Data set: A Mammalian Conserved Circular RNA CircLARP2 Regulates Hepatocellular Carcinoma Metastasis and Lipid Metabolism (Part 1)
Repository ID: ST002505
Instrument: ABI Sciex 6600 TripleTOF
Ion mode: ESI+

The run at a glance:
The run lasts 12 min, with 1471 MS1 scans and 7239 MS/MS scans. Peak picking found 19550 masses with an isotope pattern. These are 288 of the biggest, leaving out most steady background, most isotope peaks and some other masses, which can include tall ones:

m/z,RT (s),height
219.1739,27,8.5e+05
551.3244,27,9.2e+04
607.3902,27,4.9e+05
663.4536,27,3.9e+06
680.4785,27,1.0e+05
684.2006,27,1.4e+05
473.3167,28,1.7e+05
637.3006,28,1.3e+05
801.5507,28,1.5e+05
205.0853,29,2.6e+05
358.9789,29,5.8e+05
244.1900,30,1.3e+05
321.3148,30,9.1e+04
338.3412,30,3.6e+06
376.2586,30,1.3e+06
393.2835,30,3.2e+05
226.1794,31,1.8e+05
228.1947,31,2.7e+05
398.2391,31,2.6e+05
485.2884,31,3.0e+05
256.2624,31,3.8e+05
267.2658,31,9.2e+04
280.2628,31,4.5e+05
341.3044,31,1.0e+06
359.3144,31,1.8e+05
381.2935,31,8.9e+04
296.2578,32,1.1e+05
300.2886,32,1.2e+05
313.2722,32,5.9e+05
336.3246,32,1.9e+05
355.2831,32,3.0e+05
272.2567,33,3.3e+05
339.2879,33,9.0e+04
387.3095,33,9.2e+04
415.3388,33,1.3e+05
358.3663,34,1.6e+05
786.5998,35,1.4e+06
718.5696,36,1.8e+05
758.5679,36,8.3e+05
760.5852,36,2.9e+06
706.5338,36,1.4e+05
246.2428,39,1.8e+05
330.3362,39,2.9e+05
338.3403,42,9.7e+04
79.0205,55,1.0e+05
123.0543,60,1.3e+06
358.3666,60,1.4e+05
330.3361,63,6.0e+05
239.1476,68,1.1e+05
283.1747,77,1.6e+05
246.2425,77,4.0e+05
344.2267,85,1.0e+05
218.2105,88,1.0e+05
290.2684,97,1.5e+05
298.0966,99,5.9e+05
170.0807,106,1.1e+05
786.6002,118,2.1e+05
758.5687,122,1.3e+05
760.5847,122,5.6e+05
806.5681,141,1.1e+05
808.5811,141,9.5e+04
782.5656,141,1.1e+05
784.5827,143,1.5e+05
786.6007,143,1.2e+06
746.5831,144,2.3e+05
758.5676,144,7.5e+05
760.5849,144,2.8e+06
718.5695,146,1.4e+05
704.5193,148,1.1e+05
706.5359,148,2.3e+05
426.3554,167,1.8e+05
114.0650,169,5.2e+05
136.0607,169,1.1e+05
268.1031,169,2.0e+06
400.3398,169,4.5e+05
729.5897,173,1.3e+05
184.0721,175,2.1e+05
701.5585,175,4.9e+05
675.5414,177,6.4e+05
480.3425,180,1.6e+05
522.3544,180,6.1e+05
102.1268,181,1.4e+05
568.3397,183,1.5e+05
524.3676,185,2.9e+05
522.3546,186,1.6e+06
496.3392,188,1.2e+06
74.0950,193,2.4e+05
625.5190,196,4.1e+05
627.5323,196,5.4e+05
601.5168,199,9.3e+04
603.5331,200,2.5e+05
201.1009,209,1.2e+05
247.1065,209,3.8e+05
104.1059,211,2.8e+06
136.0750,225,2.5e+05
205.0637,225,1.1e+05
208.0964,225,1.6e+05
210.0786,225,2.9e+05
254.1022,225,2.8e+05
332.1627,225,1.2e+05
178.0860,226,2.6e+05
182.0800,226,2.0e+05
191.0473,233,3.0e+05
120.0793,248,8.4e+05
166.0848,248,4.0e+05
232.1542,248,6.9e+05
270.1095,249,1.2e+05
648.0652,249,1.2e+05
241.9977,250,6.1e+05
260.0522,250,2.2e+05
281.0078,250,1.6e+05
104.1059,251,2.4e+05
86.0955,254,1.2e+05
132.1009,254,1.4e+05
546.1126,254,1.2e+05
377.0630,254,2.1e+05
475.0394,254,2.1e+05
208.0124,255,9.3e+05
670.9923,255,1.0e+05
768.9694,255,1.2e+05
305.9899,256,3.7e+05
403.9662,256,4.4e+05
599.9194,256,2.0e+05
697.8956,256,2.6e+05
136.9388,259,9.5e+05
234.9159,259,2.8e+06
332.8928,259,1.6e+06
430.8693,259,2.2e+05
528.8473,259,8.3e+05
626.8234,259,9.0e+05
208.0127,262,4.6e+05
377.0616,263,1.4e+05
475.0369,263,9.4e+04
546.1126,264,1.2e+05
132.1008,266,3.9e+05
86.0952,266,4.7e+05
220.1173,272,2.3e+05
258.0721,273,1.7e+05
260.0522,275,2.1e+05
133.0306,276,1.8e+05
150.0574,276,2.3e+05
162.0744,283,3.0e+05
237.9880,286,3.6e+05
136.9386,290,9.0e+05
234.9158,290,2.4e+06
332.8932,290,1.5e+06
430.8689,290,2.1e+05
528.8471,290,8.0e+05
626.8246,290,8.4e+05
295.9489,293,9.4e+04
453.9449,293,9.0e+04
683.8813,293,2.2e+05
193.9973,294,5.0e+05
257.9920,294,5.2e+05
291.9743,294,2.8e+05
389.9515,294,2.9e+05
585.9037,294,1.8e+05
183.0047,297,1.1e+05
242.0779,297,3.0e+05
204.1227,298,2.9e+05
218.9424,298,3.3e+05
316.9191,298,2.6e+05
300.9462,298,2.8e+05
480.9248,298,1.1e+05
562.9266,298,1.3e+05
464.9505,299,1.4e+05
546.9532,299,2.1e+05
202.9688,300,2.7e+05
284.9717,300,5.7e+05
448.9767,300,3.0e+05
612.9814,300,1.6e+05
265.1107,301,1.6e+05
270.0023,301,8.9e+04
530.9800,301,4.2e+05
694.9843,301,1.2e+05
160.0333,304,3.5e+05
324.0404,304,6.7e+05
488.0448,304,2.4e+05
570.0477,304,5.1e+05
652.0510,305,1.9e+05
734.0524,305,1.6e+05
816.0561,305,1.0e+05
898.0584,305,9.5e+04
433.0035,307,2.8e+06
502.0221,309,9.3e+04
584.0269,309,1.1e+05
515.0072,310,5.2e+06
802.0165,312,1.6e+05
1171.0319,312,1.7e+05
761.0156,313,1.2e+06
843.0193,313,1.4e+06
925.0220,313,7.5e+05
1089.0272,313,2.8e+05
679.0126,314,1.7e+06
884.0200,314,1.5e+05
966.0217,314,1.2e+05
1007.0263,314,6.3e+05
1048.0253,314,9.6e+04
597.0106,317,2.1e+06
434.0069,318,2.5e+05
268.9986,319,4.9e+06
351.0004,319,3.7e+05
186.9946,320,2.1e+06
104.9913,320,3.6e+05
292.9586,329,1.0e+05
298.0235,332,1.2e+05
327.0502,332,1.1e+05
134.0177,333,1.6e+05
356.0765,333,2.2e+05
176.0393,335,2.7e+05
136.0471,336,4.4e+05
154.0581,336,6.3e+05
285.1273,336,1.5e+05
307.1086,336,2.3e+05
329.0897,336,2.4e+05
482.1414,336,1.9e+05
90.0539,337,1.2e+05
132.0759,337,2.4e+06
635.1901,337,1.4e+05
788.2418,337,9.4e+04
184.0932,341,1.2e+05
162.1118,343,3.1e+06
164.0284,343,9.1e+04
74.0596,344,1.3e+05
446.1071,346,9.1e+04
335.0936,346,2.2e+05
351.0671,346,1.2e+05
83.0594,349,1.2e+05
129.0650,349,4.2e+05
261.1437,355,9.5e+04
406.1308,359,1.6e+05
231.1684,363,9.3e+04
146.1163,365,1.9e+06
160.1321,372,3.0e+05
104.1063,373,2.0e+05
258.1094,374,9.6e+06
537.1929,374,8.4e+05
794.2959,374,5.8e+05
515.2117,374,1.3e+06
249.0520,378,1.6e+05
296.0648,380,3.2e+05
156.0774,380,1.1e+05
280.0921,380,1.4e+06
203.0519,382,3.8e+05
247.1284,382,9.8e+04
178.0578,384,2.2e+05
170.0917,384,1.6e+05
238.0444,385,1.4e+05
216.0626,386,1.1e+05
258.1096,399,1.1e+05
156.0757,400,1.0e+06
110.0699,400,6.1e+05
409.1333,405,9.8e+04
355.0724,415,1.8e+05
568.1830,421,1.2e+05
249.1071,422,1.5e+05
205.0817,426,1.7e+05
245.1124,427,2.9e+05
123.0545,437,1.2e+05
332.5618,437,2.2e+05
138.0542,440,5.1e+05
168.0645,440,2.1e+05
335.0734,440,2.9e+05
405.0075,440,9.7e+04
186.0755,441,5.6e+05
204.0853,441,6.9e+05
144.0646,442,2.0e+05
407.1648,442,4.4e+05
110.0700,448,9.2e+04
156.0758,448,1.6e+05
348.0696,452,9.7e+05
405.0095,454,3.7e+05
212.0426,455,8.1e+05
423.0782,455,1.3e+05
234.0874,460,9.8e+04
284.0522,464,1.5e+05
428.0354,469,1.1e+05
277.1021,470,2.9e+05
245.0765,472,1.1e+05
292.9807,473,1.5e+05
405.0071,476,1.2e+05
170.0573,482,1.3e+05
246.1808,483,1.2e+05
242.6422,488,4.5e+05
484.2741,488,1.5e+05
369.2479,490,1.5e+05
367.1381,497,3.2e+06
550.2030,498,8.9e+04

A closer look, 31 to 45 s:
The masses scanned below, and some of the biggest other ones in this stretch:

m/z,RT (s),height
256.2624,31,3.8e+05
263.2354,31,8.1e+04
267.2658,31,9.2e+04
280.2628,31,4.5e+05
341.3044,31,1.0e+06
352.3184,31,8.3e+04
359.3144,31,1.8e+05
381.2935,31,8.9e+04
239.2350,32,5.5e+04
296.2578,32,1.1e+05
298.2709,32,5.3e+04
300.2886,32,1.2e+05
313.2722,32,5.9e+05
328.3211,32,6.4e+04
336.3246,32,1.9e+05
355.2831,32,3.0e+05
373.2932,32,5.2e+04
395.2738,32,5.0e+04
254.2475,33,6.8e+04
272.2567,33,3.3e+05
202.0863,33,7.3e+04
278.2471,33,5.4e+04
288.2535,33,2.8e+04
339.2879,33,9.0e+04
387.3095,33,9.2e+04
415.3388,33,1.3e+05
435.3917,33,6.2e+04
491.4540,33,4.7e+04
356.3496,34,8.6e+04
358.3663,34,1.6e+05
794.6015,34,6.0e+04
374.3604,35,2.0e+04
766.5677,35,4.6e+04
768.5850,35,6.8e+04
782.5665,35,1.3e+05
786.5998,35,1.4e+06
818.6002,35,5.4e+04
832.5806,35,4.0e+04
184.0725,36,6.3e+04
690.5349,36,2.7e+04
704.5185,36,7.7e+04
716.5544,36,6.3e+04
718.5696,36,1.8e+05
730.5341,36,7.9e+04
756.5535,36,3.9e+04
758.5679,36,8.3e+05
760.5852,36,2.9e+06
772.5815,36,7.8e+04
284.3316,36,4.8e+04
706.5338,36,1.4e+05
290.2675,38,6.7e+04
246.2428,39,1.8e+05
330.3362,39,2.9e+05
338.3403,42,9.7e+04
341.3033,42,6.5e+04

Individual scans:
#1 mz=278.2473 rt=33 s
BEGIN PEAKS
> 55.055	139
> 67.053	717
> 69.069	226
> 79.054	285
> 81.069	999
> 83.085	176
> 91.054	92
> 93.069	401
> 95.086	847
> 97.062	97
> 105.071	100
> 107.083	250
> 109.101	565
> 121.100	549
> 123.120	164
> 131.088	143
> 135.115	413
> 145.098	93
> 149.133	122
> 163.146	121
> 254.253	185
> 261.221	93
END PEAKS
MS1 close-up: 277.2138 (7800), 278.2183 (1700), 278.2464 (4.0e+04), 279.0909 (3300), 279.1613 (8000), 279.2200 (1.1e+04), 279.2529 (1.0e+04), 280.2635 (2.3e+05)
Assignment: Composition C18H32NO+; not identified further. Estimated probability 0.98.
Assigned peaks: 261.221 C18H29O+ (NH3 lost); 149.133 C11H17+; 121.100 C9H13+; 109.101 C8H13+; 95.086 C7H11+; 93.069 C7H9+; 91.054 C7H7+; 83.085 C6H11+; 81.069 C6H9+; 79.054 C6H7+; 69.069 C5H9+; 67.053 C5H7+; 55.055 C4H7+

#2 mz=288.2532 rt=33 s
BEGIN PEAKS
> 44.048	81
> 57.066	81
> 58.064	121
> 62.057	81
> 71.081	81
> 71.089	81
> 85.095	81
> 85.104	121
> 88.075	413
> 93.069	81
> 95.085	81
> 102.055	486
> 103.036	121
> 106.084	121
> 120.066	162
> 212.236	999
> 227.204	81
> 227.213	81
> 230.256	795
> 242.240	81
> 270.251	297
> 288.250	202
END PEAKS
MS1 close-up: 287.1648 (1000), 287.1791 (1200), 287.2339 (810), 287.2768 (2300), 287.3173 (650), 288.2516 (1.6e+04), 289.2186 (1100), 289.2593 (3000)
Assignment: Composition C16H34NO3+; not identified further. Estimated probability 0.90.
Chance of each structure for C16H33NO3 [M+H]+: 26% Lauryl diethanolamide, CCCCCCCCCCCC(=O)N(CCO)CCO; 74% not listed
Assigned peaks: 288.250 precursor; 212.236 C14H30N+ (C2H4O3 lost); 120.066 C4H10NO3+; 102.055 C4H8NO2+; 95.085 C7H11+; 93.069 C7H9+; 88.075 C4H10NO+; 58.064 C3H8N+

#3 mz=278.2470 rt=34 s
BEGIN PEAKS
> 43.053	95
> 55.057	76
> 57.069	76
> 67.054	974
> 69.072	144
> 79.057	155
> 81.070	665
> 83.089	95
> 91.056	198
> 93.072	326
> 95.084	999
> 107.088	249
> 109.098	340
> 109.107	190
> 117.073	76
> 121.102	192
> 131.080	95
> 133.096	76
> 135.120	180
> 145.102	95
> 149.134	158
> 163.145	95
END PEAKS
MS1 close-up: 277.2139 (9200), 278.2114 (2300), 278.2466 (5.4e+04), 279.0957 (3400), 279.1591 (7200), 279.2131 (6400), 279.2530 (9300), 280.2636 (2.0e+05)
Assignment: Tentative composition C16H33NNaO+. This ion alone may not settle the call. Estimated probability 0.74.
Assigned peaks: 121.102 C9H13+; 81.070 C6H9+; 67.054 C5H7+; 57.069 C4H9+

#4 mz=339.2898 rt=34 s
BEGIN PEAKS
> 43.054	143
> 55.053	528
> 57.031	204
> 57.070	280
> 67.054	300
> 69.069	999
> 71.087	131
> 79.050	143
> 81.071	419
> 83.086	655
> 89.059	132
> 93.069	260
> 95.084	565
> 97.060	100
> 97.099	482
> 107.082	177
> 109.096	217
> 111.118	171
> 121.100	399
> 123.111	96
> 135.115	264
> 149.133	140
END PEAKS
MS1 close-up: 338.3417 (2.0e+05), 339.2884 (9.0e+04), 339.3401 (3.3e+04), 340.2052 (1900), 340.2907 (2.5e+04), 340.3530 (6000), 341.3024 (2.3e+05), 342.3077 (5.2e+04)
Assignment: Likely formula C21H40O4 ([M+H-H2O]+, ion C21H39O3+). Estimated probability 0.93. Class: Glycerolipids.
Assigned peaks: 149.133 C11H17+; 121.100 C9H13+; 111.118 C8H15+; 93.069 C7H9+; 83.086 C6H11+; 81.071 C6H9+; 69.069 C5H9+; 67.054 C5H7+; 57.070 C4H9+; 43.054 C3H7+

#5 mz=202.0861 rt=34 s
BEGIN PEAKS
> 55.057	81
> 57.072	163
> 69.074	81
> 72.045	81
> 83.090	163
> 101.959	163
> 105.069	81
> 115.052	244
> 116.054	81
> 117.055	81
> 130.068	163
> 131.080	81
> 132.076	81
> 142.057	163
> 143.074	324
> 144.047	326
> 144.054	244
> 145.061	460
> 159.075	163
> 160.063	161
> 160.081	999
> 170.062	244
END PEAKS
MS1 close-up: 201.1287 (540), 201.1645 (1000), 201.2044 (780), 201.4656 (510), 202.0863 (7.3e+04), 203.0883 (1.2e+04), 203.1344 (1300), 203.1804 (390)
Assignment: Tentative composition C12H12NO2+. Some main peaks are unassigned, so the spectrum may be mixed.

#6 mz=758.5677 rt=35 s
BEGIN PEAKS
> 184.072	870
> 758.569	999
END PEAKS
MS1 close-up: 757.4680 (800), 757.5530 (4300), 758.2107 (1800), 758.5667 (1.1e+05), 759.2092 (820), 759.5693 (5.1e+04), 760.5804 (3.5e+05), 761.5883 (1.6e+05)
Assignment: Likely formula C42H80NO8P ([M+H]+, ion C42H81NO8P+). Estimated probability 0.92. Class: Glycerophospholipids.
Assigned peaks: 758.569 precursor; 184.072 C5H15NO4P+

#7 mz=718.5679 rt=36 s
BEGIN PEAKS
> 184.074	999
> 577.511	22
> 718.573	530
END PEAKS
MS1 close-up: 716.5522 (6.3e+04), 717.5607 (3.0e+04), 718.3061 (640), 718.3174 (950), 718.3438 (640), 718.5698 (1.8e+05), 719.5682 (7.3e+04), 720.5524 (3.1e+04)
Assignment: Tentatively the lipid PC O-32:2 (C40H78NO7P, [M+H]+). What was isolated is the M+2 isotope of that ion. Estimated probability 0.54.

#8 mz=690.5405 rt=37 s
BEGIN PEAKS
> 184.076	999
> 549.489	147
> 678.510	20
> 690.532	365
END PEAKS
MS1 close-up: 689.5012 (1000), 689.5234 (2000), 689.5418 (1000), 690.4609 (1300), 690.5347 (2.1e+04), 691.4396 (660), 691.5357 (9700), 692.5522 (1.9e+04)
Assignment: [M+H]+ of PC O-30:1, C38H76NO7P. Estimated probability 0.94.
Assigned peaks: 549.489 C35H65O4+; 184.076 C12H10NO+

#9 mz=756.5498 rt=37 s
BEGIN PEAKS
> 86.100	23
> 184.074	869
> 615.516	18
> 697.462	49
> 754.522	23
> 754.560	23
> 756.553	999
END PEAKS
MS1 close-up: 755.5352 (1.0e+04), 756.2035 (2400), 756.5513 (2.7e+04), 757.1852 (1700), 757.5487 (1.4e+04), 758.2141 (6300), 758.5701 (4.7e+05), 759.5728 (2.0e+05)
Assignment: phosphatidylcholine; PC 34:3; C42H78NO8P; [M+H]+.

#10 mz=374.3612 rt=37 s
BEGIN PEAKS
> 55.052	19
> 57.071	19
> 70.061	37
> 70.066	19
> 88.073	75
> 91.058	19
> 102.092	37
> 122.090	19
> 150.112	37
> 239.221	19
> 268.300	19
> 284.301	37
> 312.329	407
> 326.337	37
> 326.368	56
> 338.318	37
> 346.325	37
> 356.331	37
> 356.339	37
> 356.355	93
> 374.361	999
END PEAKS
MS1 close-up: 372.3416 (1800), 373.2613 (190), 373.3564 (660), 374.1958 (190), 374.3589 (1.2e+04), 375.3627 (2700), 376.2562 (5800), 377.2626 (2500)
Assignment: Likely formula C22H47NO3 ([M+H]+, ion C22H48NO3+). A better scan would help confirm this. Estimated probability 0.90.
Chance of each structure for C22H47NO3 [M+H]+: 37% 2-[hexadecyl-[2-(2-hydroxyethoxy)ethyl]amino]ethanol, CCCCCCCCCCCCCCCCN(CCO)CCOCCO; 63% not listed
Assigned peaks: 374.361 precursor; 312.329 C20H42NO+ (C2H6O2 lost); 268.300 C18H38N+; 150.112 C6H16NO3+; 102.092 C5H12NO+; 70.066 C4H8N+; 57.071 C4H9+

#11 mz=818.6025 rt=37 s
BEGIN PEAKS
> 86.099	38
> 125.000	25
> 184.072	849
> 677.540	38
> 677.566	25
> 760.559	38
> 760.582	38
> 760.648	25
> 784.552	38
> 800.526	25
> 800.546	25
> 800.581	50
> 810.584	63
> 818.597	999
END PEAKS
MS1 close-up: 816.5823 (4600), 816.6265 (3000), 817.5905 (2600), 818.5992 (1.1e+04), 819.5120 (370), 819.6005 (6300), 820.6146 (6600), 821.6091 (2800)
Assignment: Lipid: PC O-40:7 (C48H84NO7P, [M+H]+).
Assigned peaks: 818.597 precursor; 760.559 C45H79NO6P+ (C3H6O lost); 184.072 C5H15NO4P+

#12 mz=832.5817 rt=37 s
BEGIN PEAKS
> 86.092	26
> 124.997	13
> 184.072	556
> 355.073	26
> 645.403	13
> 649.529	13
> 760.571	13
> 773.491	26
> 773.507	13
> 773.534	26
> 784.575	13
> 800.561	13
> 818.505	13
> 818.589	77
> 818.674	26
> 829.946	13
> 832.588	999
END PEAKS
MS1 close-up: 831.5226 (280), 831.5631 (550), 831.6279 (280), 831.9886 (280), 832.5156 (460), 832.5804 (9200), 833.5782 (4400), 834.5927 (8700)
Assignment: Composition C46H84NNaO8P+; not identified further. Estimated probability 0.95. Class: Glycerophospholipids. This ion alone may not settle the call.

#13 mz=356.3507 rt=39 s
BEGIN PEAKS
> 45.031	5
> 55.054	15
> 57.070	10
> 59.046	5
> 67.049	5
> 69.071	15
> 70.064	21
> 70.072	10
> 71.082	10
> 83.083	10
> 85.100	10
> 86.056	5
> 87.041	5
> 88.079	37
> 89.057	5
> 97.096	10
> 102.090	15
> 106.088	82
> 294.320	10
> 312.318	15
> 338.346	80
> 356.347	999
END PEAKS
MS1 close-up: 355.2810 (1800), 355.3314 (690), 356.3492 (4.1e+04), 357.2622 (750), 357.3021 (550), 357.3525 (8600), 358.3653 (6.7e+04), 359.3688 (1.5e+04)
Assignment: Small ions: 85.100 C6H13+, 70.064 C4H8N+, 69.071 C5H9+, 57.070 C4H9+, 55.054 C4H7+. Formula: undetermined. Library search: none.

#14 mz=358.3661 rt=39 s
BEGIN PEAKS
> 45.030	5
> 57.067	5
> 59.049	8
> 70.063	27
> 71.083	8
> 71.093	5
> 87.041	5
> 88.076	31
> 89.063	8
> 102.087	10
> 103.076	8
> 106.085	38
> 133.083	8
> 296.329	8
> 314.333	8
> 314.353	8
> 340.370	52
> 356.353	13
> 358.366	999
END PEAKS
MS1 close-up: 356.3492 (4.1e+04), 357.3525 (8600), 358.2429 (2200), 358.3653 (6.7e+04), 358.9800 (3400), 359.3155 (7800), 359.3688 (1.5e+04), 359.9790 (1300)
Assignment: Tentative composition C22H48NO2+.

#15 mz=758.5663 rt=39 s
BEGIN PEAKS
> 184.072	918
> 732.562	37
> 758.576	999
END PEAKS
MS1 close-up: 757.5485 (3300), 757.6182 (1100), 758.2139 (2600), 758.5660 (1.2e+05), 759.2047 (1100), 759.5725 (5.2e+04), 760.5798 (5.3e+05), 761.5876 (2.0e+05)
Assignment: Likely formula C42H80NO8P ([M+H]+, ion C42H81NO8P+). Estimated probability 0.81. Class: Glycerophospholipids.
Assigned peaks: 758.576 precursor; 184.072 C5H15NO4P+

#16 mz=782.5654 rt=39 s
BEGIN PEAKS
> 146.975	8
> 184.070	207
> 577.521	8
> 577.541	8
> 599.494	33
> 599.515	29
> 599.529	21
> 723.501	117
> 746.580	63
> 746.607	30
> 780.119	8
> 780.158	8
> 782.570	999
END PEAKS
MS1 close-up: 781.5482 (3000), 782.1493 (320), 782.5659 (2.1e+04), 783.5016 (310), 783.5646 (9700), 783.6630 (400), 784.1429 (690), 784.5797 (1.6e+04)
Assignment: Tentative composition C44H81NO8P+.

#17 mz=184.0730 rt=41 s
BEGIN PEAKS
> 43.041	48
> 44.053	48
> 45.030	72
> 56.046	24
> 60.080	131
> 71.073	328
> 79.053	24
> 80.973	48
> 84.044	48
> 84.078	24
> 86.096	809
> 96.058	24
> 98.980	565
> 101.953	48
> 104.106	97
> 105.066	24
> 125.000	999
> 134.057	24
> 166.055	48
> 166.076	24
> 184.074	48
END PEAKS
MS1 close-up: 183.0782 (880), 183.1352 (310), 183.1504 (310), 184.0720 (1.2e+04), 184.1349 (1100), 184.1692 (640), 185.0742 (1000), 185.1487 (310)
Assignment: Composition C5H15NO4P+; not identified further. May be an in-source fragment. Estimated probability 1.00.
Assigned peaks: 184.074 precursor; 125.000 C2H6O4P+ (C3H9N lost); 104.106 C5H14NO+ (HPO3 lost); 86.096 C5H12N+ (H3PO4 lost); 84.044 C4H6NO+; 80.973 H2O3P+; 60.080 C3H10N+

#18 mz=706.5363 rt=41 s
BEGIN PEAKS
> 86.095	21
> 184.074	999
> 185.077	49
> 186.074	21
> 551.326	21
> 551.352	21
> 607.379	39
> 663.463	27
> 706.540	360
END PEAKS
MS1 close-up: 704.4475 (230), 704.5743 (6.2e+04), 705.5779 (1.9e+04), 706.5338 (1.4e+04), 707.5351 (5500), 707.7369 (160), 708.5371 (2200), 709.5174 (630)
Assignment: Lipid: PC 30:0 (C38H76NO8P, [M+H]+).

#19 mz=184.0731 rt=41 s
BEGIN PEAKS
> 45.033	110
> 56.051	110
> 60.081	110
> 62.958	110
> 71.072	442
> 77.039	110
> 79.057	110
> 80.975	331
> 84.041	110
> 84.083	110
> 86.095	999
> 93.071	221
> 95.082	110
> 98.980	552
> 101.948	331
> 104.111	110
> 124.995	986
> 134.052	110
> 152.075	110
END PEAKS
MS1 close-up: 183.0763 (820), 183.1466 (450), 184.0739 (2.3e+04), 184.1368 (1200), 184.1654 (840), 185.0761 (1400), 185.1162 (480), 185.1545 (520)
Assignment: Composition C5H15NO4P+; not identified further. A better scan would help confirm this. Some main peaks are unassigned, so the spectrum may be mixed.

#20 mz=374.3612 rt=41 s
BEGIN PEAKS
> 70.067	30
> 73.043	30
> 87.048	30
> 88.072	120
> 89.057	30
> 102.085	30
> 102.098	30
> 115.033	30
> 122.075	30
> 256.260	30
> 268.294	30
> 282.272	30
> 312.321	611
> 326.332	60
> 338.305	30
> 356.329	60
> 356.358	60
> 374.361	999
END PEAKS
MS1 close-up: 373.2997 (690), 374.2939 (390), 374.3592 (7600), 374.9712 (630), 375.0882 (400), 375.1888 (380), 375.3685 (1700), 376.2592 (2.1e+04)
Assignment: Tentative composition C22H48NO3+. This ion alone may not settle the call.

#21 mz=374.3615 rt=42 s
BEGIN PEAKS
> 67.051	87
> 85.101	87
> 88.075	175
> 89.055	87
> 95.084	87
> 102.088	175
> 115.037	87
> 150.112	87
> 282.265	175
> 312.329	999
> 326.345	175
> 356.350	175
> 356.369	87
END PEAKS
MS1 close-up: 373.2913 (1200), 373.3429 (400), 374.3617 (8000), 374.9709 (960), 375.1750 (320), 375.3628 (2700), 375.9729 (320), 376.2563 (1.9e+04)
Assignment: Neutral losses: H2O to 356.350. Small ions: 150.112 C6H16NO3+, 88.075 C4H10NO+, 85.101 C6H13+. Formula: undetermined. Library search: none.

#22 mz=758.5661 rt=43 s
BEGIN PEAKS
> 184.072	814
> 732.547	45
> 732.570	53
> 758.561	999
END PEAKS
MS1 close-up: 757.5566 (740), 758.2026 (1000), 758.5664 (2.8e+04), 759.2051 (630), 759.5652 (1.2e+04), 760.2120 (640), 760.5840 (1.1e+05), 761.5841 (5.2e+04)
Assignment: Fragments are those of a phosphatidylcholine. Mass fits PC 34:2, C42H80NO8P, as [M+H]+.
Assigned peaks: 758.561 precursor; 732.547 C40H79NO8P+ (C2H2 lost); 184.072 C5H15NO4P+

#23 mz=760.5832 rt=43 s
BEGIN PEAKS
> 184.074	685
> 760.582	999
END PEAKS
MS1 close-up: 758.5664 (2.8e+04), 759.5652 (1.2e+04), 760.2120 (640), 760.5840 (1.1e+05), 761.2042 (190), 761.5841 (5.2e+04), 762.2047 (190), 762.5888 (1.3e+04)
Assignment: Likely formula C42H82NO8P ([M+H]+, ion C42H83NO8P+). Estimated probability 0.94. Class: Glycerophospholipids.

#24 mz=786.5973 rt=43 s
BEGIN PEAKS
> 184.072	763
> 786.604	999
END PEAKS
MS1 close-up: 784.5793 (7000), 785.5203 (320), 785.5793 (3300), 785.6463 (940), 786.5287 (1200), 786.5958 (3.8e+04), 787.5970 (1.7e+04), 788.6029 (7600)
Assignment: phosphatidylcholine; PC 36:2; C44H84NO8P; [M+H]+. Sum composition; the individual chains are not resolved.
Assigned peaks: 786.604 precursor; 184.072 C5H15NO4P+

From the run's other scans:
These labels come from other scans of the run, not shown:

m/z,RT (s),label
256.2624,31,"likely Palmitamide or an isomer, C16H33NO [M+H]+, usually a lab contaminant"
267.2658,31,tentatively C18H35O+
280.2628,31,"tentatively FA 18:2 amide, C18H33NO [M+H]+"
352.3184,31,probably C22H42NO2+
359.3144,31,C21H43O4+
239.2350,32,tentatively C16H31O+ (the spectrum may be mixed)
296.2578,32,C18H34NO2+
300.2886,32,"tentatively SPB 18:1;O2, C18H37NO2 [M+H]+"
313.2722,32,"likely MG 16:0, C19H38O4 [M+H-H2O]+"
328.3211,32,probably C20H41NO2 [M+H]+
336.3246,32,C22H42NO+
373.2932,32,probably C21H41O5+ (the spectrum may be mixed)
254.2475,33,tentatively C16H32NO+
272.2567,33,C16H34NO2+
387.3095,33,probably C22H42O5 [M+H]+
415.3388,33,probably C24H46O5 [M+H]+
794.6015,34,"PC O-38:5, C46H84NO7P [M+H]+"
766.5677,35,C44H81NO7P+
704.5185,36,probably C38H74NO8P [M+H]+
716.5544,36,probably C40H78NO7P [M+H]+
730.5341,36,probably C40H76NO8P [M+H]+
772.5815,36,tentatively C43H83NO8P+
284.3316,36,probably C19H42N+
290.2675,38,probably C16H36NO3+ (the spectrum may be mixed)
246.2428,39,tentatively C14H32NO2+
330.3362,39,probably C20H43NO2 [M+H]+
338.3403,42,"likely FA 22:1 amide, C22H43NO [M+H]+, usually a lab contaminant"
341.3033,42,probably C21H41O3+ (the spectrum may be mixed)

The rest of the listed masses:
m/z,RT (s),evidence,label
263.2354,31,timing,probably [M+H-NH3]+ of the molecule that gives 280.2628 (tentatively FA 18:2 amide)
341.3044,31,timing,probably [M+H-H2O]+ of the molecule that gives 359.3144 (C21H42O4)
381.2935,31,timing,probably [M+Na]+ of the molecule that gives 359.3144 (C21H42O4)
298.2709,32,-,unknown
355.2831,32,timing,probably [M+H-H2O]+ of the molecule that gives 373.2932 (C21H40O5)
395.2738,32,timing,probably [M+Na]+ of the molecule that gives 373.2932 (C21H40O5)
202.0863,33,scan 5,tentatively C12H12NO2+ (the spectrum may be mixed)
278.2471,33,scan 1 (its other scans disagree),C18H32NO+
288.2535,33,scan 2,C16H34NO3+
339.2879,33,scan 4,probably C21H40O4 [M+H-H2O]+
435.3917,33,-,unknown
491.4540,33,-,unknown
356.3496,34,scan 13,unknown
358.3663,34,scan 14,tentatively C22H48NO2+
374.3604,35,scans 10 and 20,probably C22H47NO3 [M+H]+
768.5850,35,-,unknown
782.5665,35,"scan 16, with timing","tentatively C44H81NO8P+, though it may just be [M+Na]+ of the molecule that gives 760.5852 (C42H82NO8P)"
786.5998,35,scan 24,"PC 36:2, C44H84NO8P [M+H]+"
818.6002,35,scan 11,"PC O-40:7, C48H84NO7P [M+H]+"
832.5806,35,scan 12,probably C46H84NNaO8P+
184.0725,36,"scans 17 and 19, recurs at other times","C5H15NO4P+ (perhaps background, or a peak's tail)"
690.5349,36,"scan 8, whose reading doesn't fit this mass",unknown
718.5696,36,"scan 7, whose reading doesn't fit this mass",unknown
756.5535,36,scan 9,"PC 34:3, C42H78NO8P [M+H]+"
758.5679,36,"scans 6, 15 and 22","PC 34:2, C42H80NO8P [M+H]+"
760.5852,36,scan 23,probably C42H82NO8P [M+H]+
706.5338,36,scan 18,"PC 30:0, C38H76NO8P [M+H]+"

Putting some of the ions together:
- At 31 s, 2 masses probably come from one molecule, tentatively FA 18:2 amide (C18H33NO): 280.2628 [M+H]+ and 263.2354 [M+H-NH3]+.
- At 31 s, 3 masses probably come from one molecule, C21H42O4: 359.3144 [M+H]+, 381.2935 [M+Na]+ and 341.3044 [M+H-H2O]+.
- At 32 s, 3 masses probably come from one molecule, C21H40O5: 373.2932 [M+H]+, 395.2738 [M+Na]+ and 355.2831 [M+H-H2O]+.